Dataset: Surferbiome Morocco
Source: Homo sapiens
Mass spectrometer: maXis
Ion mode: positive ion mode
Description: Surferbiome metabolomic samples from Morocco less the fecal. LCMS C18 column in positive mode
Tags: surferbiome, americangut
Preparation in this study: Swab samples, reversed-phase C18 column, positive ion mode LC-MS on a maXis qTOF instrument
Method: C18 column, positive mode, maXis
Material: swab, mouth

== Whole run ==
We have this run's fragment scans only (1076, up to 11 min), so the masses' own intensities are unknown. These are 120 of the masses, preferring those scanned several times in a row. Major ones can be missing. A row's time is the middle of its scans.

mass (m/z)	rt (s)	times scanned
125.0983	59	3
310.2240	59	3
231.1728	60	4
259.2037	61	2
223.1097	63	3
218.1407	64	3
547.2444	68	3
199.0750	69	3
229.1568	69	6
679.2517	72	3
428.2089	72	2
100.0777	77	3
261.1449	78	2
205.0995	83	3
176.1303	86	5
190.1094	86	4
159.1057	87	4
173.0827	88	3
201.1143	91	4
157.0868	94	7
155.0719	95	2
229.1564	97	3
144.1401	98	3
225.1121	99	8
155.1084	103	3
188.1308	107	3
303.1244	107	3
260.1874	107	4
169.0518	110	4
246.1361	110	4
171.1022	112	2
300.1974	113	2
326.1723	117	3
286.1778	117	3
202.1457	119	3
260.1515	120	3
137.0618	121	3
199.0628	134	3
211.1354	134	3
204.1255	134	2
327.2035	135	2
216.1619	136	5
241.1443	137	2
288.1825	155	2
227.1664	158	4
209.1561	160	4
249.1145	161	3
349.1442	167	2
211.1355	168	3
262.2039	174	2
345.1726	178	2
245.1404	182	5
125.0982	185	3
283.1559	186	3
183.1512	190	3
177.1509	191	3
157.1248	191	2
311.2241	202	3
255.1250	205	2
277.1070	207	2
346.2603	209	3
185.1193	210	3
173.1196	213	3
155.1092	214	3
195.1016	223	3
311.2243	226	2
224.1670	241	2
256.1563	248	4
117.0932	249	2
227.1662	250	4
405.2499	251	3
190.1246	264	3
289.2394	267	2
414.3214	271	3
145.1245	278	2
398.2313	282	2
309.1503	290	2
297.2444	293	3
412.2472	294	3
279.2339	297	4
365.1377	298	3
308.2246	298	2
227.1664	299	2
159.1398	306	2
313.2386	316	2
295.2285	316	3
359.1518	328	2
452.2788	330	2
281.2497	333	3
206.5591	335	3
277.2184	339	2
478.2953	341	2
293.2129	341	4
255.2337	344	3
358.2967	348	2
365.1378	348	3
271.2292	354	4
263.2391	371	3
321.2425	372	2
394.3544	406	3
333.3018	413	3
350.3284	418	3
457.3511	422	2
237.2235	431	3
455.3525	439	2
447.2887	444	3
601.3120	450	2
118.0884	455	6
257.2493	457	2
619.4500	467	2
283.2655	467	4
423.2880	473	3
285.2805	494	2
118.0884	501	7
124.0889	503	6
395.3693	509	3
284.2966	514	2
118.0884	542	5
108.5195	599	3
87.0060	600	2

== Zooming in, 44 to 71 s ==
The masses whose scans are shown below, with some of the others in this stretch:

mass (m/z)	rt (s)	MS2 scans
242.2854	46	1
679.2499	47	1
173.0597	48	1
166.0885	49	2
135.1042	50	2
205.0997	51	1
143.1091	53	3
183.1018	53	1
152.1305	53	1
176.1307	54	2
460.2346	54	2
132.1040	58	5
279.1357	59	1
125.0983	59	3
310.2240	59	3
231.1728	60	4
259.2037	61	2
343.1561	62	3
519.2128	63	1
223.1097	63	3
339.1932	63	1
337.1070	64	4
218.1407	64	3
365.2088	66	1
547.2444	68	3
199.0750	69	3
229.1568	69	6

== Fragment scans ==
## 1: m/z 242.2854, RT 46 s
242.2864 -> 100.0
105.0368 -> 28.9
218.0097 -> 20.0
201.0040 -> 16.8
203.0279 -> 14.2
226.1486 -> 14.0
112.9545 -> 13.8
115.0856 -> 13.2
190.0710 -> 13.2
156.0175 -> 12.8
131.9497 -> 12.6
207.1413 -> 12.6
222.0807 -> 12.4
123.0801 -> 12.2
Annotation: Tentative composition C16H36N+. Some main peaks are unassigned, so the spectrum may be mixed.

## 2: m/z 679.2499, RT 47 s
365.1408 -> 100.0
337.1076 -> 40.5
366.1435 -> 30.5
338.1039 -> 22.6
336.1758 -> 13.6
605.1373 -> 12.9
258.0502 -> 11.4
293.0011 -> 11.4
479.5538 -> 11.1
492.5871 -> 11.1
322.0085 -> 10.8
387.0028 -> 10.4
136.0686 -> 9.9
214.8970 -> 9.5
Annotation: Tentative composition C35H35N8O5S+. Confidence 0.57.
Chance of each structure for C35H34N8O5S [M+H]+:
- [C-]#[N+]C(=Cc1cc2c(s1)-c1ccc(N(C)CCOC(=O)NCc3ccc(COc4nc(N)nc5nc[nH]c45)cc3)cc1C2(C)C)C(=O)OC: 0.20
- COC(=O)C(C#N)=Cc1cc2c(s1)-c1ccc(N(C)CCOC(=O)NCc3ccc(COc4nc(N)nc5nc[nH]c45)cc3)cc1C2(C)C: 0.06
- none of these: 0.74

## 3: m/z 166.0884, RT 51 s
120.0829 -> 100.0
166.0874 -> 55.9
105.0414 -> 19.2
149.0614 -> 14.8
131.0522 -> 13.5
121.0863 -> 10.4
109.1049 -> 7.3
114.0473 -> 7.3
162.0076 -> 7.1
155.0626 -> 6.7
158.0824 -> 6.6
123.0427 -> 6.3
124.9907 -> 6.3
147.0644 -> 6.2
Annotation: Likely formula C9H11NO2 ([M+H]+, ion C9H12NO2+). Confidence 0.90.
Annotated peaks:
- 120.0829 C8H10N+ (loss of CH2O2)
- 149.0614 C9H9O2+ (loss of NH3)
- 166.0874 precursor
Chance of each structure for C9H11NO2 [M+H]+:
- Phenylalanine, NC(Cc1ccccc1)C(=O)O: 0.24
- none of these: 0.76

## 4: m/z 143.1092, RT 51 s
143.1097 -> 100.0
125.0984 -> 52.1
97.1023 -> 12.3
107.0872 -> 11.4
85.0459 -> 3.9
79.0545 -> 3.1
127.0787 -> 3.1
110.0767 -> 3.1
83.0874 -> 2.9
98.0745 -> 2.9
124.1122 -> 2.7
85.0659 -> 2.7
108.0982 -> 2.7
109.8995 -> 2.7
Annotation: Neutral losses: H2O to 125.0984, 2 H2O to 107.0872. By mass alone: 97.1023 C7H13+, 83.0874 C6H11+. Formula: undetermined. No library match.

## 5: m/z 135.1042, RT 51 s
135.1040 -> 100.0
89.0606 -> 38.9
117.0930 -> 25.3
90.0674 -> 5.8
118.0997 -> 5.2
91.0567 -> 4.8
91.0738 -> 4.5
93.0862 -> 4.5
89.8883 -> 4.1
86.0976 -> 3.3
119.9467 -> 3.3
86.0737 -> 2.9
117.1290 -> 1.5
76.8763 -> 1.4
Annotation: Neutral losses: H2O to 117.0930. By mass alone: 118.0997 C4H12N3O+, 89.0606 C4H9O2+, 86.0976 C5H12N+. Commonly read as 89.0606 (polyethylene glycol unit), though other structures fit. Formula: undetermined. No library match.

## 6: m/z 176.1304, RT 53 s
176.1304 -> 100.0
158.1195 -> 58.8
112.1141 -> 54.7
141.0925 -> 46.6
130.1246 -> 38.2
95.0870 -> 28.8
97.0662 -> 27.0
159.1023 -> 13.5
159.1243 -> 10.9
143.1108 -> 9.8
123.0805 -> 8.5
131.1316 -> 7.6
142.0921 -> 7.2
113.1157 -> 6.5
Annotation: Likely formula C8H17NO3 ([M+H]+, ion C8H18NO3+). Confidence 0.95. Class: Carboxylic acids and derivatives.
Annotated peaks:
- 95.0870 C7H11+
- 97.0662 C6H9O+
- 112.1141 C7H14N+ (loss of CH2O2 + H2O)
- 123.0805 C8H11O+ (loss of 2 H2O + NH3)
- 130.1246 C7H16NO+ (loss of CH2O2)
- 141.0925 C8H13O2+ (loss of H2O + NH3)
- 158.1195 C8H16NO2+ (loss of H2O)
- 159.1023 C8H15O3+ (loss of NH3)
- 176.1304 precursor

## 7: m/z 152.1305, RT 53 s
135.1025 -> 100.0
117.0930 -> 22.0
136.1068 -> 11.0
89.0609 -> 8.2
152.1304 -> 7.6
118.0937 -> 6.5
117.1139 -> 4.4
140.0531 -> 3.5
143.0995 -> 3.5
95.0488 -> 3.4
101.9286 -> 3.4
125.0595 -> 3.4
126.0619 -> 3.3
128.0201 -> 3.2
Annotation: Neutral losses: H2O + NH3 to 117.0930. By mass alone: 135.1025 C6H15O3+. Formula: undetermined. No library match.

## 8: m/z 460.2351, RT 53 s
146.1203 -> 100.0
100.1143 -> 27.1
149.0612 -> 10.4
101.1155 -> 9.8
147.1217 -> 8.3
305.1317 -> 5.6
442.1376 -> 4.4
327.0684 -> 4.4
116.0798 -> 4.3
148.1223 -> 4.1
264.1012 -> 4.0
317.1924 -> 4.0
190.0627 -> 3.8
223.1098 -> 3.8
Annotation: By mass alone: 146.1203 C7H16NO2+, 100.1143 C6H14N+. Formula: undetermined. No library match.

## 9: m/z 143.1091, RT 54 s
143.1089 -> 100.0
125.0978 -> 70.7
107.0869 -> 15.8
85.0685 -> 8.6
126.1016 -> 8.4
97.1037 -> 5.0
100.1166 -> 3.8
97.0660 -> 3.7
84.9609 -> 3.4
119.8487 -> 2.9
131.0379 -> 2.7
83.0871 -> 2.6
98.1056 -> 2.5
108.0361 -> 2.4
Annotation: Likely formula C8H14O2 ([M+H]+, ion C8H15O2+). A better scan would help confirm this. Confidence 0.88.
Annotated peaks:
- 97.0660 C6H9O+ (loss of C2H6O)
- 97.1037 C7H13+ (loss of CH2O2)
- 107.0869 C8H11+ (loss of 2 H2O)
- 125.0978 C8H13O+ (loss of H2O)
- 143.1089 precursor
Chance of each structure for C8H14O2 [M+H]+:
- CCCC1CCCC(=O)O1: 0.07
- gamma-Octanolactone, CCCCC1CCC(=O)O1: 0.03
- none of these: 0.90

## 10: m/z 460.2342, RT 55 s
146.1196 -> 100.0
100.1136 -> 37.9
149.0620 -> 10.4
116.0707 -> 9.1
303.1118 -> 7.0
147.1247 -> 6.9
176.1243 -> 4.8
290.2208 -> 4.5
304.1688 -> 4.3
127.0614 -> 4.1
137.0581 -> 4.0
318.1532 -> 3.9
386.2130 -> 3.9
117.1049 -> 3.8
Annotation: By mass alone: 116.0707 C5H10NO2+, 100.1136 C6H14N+. Formula: undetermined. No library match.

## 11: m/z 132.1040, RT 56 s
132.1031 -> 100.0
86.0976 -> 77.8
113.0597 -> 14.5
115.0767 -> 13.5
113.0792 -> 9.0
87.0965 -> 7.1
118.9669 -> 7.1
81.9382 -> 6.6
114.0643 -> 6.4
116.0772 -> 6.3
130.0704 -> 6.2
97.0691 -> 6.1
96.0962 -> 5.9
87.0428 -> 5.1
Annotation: Likely formula C6H13NO2 ([M+H]+, ion C6H14NO2+). A better scan would help confirm this. Confidence 0.85.
Annotated peaks:
- 86.0976 C5H12N+ (loss of CH2O2)
- 115.0767 C6H11O2+ (loss of NH3)
- 132.1031 precursor
Chance of each structure for C6H13NO2 [M+H]+:
- Leucine, CC(C)CC(N)C(=O)O: 0.19
- Isoleucine, CCC(C)C(N)C(=O)O: 0.04
- none of these: 0.77

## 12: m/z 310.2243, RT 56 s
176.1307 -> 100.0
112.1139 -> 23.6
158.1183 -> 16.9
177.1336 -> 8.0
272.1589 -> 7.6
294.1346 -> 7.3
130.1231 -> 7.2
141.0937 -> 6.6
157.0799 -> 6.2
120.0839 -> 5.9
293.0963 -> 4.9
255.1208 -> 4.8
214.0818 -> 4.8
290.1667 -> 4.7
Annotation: By mass alone: 112.1139 C7H14N+. Ranked ion formulas (unconfirmed): C14H32NO6+ 0.31. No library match.

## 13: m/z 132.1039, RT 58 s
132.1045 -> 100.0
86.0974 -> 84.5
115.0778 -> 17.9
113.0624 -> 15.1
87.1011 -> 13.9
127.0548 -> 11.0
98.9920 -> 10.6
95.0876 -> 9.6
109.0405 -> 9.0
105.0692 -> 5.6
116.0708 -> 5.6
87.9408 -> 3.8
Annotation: Likely formula C6H13NO2 ([M+H]+, ion C6H14NO2+). Confidence 0.85. Class: Carboxylic acids and derivatives. A better scan would help confirm this.
Annotated peaks:
- 86.0974 C5H12N+ (loss of CH2O2)
- 115.0778 C6H11O2+ (loss of NH3)
- 116.0708 C5H10NO2+ (loss of CH4)
- 132.1045 precursor
Chance of each structure for C6H13NO2 [M+H]+:
- Leucine, CC(C)CC(N)C(=O)O: 0.19
- Isoleucine, CCC(C)C(N)C(=O)O: 0.04
- none of these: 0.77

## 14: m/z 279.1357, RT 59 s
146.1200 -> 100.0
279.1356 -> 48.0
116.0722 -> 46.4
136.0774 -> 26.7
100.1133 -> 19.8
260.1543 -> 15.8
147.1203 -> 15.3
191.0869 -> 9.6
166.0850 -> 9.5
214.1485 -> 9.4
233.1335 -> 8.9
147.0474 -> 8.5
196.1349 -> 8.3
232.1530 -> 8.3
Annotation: Ranked ion formulas (unconfirmed): C14H19N2O4+ 0.80. Top candidate: [M+H]+ of C14H18N2O4. Assuming C14H19N2O4+: assigned ions: 196.1349 C11H18NO2+, 136.0774 C8H10NO+, 116.0722 C5H10NO2+, 100.1133 C6H14N+. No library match.

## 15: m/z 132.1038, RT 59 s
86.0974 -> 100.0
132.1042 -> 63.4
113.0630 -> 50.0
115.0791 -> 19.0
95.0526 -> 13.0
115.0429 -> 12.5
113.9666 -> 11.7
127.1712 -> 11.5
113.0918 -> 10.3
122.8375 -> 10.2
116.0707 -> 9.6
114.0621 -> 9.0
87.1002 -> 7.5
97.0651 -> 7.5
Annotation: Tentative composition C6H14NO2+. A better scan would help confirm this.

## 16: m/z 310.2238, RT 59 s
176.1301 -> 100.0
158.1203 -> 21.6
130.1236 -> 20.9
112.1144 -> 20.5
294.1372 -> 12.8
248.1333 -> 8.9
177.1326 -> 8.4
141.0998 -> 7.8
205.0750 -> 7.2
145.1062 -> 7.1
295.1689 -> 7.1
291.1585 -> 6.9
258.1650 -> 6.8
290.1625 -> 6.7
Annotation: By mass alone: 112.1144 C7H14N+. Ranked ion formulas (unconfirmed): C14H32NO6+ 0.25. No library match.

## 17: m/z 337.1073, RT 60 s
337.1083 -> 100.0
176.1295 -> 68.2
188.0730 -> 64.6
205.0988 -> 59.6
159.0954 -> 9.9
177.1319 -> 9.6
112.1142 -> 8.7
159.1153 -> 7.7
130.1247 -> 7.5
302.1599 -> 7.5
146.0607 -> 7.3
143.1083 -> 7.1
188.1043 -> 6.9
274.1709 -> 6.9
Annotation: Tentative composition C18H18NaO5+. This ion alone may not settle the call.

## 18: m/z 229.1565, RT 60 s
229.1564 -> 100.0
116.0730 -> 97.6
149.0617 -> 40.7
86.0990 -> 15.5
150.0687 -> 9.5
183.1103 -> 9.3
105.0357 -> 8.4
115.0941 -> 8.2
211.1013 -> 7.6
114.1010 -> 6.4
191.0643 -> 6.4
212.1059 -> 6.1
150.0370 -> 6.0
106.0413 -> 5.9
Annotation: Likely formula C11H20N2O3 ([M+H]+, ion C11H21N2O3+). Confidence 0.78.
Annotated peaks:
- 105.0357 C7H5O+
- 116.0730 C5H10NO2+
- 229.1564 precursor

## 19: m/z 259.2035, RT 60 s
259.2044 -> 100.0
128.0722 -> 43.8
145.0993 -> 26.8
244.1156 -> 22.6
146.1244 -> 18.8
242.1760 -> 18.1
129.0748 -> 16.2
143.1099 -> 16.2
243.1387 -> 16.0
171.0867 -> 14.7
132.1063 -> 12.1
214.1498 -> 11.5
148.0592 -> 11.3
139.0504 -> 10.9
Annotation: Neutral losses: NH3 to 242.1760. Formula: undetermined. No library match.

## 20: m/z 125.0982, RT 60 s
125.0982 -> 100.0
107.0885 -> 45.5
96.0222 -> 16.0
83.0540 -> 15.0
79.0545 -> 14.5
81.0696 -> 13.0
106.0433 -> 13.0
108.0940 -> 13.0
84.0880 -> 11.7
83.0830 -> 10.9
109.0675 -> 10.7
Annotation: Ion formula C8H13O+; adduct and structure open. A better scan would help confirm this.

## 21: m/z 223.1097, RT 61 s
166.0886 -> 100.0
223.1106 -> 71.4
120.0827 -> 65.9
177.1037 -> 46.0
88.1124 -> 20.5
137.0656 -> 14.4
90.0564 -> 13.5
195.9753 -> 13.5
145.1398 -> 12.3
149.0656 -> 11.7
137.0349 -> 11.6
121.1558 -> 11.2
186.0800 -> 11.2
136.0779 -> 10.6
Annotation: Tentatively Glycyl-phenylalanine, NCC(=O)NC(Cc1ccccc1)C(=O)O or a related isomer (C11H14N2O3, [M+H]+). Confidence 0.56.
Annotated peaks:
- 90.0564 C3H8NO2+
- 120.0827 C8H10N+
- 136.0779 C8H10NO+ (loss of C3H5NO2)
- 137.0349 C6H5N2O2+ (loss of C5H10O)
- 166.0886 C9H12NO2+ (loss of C2H3NO)
- 177.1037 C10H13N2O+ (loss of CH2O2)
- 223.1106 precursor

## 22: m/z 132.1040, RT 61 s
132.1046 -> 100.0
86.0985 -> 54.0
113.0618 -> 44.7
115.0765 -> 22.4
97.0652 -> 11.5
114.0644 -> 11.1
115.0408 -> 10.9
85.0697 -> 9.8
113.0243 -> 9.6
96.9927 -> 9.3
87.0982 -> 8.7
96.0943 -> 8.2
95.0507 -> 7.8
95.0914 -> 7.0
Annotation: Tentative composition C6H14NO2+.

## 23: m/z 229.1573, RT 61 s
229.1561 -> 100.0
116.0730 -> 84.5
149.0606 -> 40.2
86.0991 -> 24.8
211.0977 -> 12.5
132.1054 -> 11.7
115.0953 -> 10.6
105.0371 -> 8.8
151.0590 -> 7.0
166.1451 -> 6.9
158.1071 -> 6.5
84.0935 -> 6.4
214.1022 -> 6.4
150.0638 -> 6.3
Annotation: Likely formula C11H20N2O3 ([M+H]+, ion C11H21N2O3+).

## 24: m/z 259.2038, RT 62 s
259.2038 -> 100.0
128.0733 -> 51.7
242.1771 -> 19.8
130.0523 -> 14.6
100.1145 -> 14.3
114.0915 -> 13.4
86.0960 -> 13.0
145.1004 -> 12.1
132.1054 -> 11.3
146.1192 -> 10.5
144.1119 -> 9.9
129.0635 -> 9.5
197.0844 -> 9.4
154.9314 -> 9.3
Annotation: Tentative composition C13H27N2O3+.

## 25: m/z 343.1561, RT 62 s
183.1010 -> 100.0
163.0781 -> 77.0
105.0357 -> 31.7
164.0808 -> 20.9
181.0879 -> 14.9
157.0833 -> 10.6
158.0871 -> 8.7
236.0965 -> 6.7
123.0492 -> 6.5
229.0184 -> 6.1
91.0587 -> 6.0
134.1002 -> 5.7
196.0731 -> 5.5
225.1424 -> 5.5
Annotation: Tentative composition C20H23O5+.

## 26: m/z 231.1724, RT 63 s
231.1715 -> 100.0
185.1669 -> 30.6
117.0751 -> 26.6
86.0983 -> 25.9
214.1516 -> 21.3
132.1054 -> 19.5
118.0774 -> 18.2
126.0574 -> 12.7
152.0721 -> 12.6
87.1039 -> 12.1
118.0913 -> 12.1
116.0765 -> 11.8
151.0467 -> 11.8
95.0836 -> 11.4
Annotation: Tentative composition C11H23N2O3+.

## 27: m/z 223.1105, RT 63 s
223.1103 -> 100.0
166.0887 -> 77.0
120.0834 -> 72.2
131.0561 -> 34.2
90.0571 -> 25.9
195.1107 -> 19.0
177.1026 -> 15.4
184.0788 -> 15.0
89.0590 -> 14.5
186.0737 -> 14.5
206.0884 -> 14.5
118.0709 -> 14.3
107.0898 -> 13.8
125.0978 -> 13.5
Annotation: Tentatively Glycyl-phenylalanine, NCC(=O)NC(Cc1ccccc1)C(=O)O or a related isomer (C11H14N2O3, [M+H]+). Confidence 0.56. Class: Carboxylic acids and derivatives.
Annotated peaks:
- 90.0571 C3H8NO2+
- 120.0834 C8H10N+
- 125.0978 C8H13O+ (loss of C3H2N2O2)
- 166.0887 C9H12NO2+ (loss of C2H3NO)
- 177.1026 C10H13N2O+ (loss of CH2O2)
- 223.1103 precursor

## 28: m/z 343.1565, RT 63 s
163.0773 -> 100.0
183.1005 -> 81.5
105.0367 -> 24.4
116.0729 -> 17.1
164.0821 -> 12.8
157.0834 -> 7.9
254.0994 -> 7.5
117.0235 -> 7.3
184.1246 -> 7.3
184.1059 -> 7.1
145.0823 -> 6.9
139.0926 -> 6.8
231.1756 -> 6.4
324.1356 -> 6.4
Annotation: Likely Di(propylene glycol) dibenzoate, CC(COCC(C)OC(=O)c1ccccc1)OC(=O)c1ccccc1 or a close isomer (C20H22O5, [M+H]+).

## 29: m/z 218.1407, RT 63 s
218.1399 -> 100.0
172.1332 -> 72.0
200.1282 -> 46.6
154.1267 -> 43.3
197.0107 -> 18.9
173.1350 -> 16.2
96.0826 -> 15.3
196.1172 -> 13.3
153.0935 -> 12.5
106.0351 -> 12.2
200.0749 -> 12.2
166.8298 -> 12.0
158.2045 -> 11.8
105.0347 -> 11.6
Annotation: Ion formula C10H20NO4+; adduct and structure open.

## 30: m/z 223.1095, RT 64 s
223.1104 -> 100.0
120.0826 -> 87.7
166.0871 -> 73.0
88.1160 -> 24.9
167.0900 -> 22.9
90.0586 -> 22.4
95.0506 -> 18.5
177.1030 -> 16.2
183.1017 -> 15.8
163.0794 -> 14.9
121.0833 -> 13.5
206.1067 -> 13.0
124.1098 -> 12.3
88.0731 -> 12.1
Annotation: Tentatively Glycyl-phenylalanine, NCC(=O)NC(Cc1ccccc1)C(=O)O or a related isomer (C11H14N2O3, [M+H]+).

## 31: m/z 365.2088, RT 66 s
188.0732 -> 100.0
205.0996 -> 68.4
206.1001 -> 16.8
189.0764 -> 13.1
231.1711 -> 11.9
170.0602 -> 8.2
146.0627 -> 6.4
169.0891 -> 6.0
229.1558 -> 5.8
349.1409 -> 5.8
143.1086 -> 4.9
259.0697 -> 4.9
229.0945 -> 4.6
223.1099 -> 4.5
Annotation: Ranked ion formulas (unconfirmed): C19H29N2O5+ 0.23. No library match.

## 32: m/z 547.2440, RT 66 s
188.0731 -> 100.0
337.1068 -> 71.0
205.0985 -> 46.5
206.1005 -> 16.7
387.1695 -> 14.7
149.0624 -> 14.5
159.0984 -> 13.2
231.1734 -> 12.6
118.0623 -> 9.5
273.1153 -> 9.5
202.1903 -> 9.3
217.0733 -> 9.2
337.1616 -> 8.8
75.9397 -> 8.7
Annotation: Level 4: C32H32F2N2O4 | [M+H]+.
Annotated peaks:
- 159.0984 C9H13F2+
- 231.1734 C11H23N2O3+
- 273.1153 C16H17O4+

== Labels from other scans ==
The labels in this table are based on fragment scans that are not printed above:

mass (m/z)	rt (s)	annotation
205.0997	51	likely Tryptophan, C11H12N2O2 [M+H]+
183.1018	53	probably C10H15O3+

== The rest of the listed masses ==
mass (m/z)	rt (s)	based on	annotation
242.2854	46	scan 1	tentatively C16H36N+ (the spectrum may be mixed)
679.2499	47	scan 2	tentatively C35H35N8O5S+
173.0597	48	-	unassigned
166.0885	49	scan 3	probably C9H11NO2 [M+H]+
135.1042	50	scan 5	unassigned
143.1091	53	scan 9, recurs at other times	probably C8H14O2 [M+H]+ (perhaps background, or a peak's tail)
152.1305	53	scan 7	unassigned
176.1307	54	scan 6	probably C8H17NO3 [M+H]+
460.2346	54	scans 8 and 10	unassigned
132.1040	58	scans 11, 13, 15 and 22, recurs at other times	probably C6H13NO2 [M+H]+ (perhaps background, or a peak's tail)
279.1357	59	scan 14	unassigned
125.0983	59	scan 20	probably C8H13O+
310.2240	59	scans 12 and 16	unassigned
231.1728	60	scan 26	tentatively C11H23N2O3+
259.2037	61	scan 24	tentatively C13H27N2O3+
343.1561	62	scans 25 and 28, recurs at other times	likely Di(propylene glycol) dibenzoate or an isomer, C20H22O5 [M+H]+, usually a lab contaminant (perhaps background, or a peak's tail)
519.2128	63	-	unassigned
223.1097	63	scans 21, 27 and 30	tentatively Glycyl-phenylalanine or an isomer, C11H14N2O3 [M+H]+
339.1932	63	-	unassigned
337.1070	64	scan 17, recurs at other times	tentatively C18H18NaO5+ (perhaps background, or a peak's tail)
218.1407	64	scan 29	probably C10H20NO4+
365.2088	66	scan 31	unassigned
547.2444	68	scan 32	probably C32H32F2N2O4 [M+H]+
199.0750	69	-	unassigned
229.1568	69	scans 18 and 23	probably C11H20N2O3 [M+H]+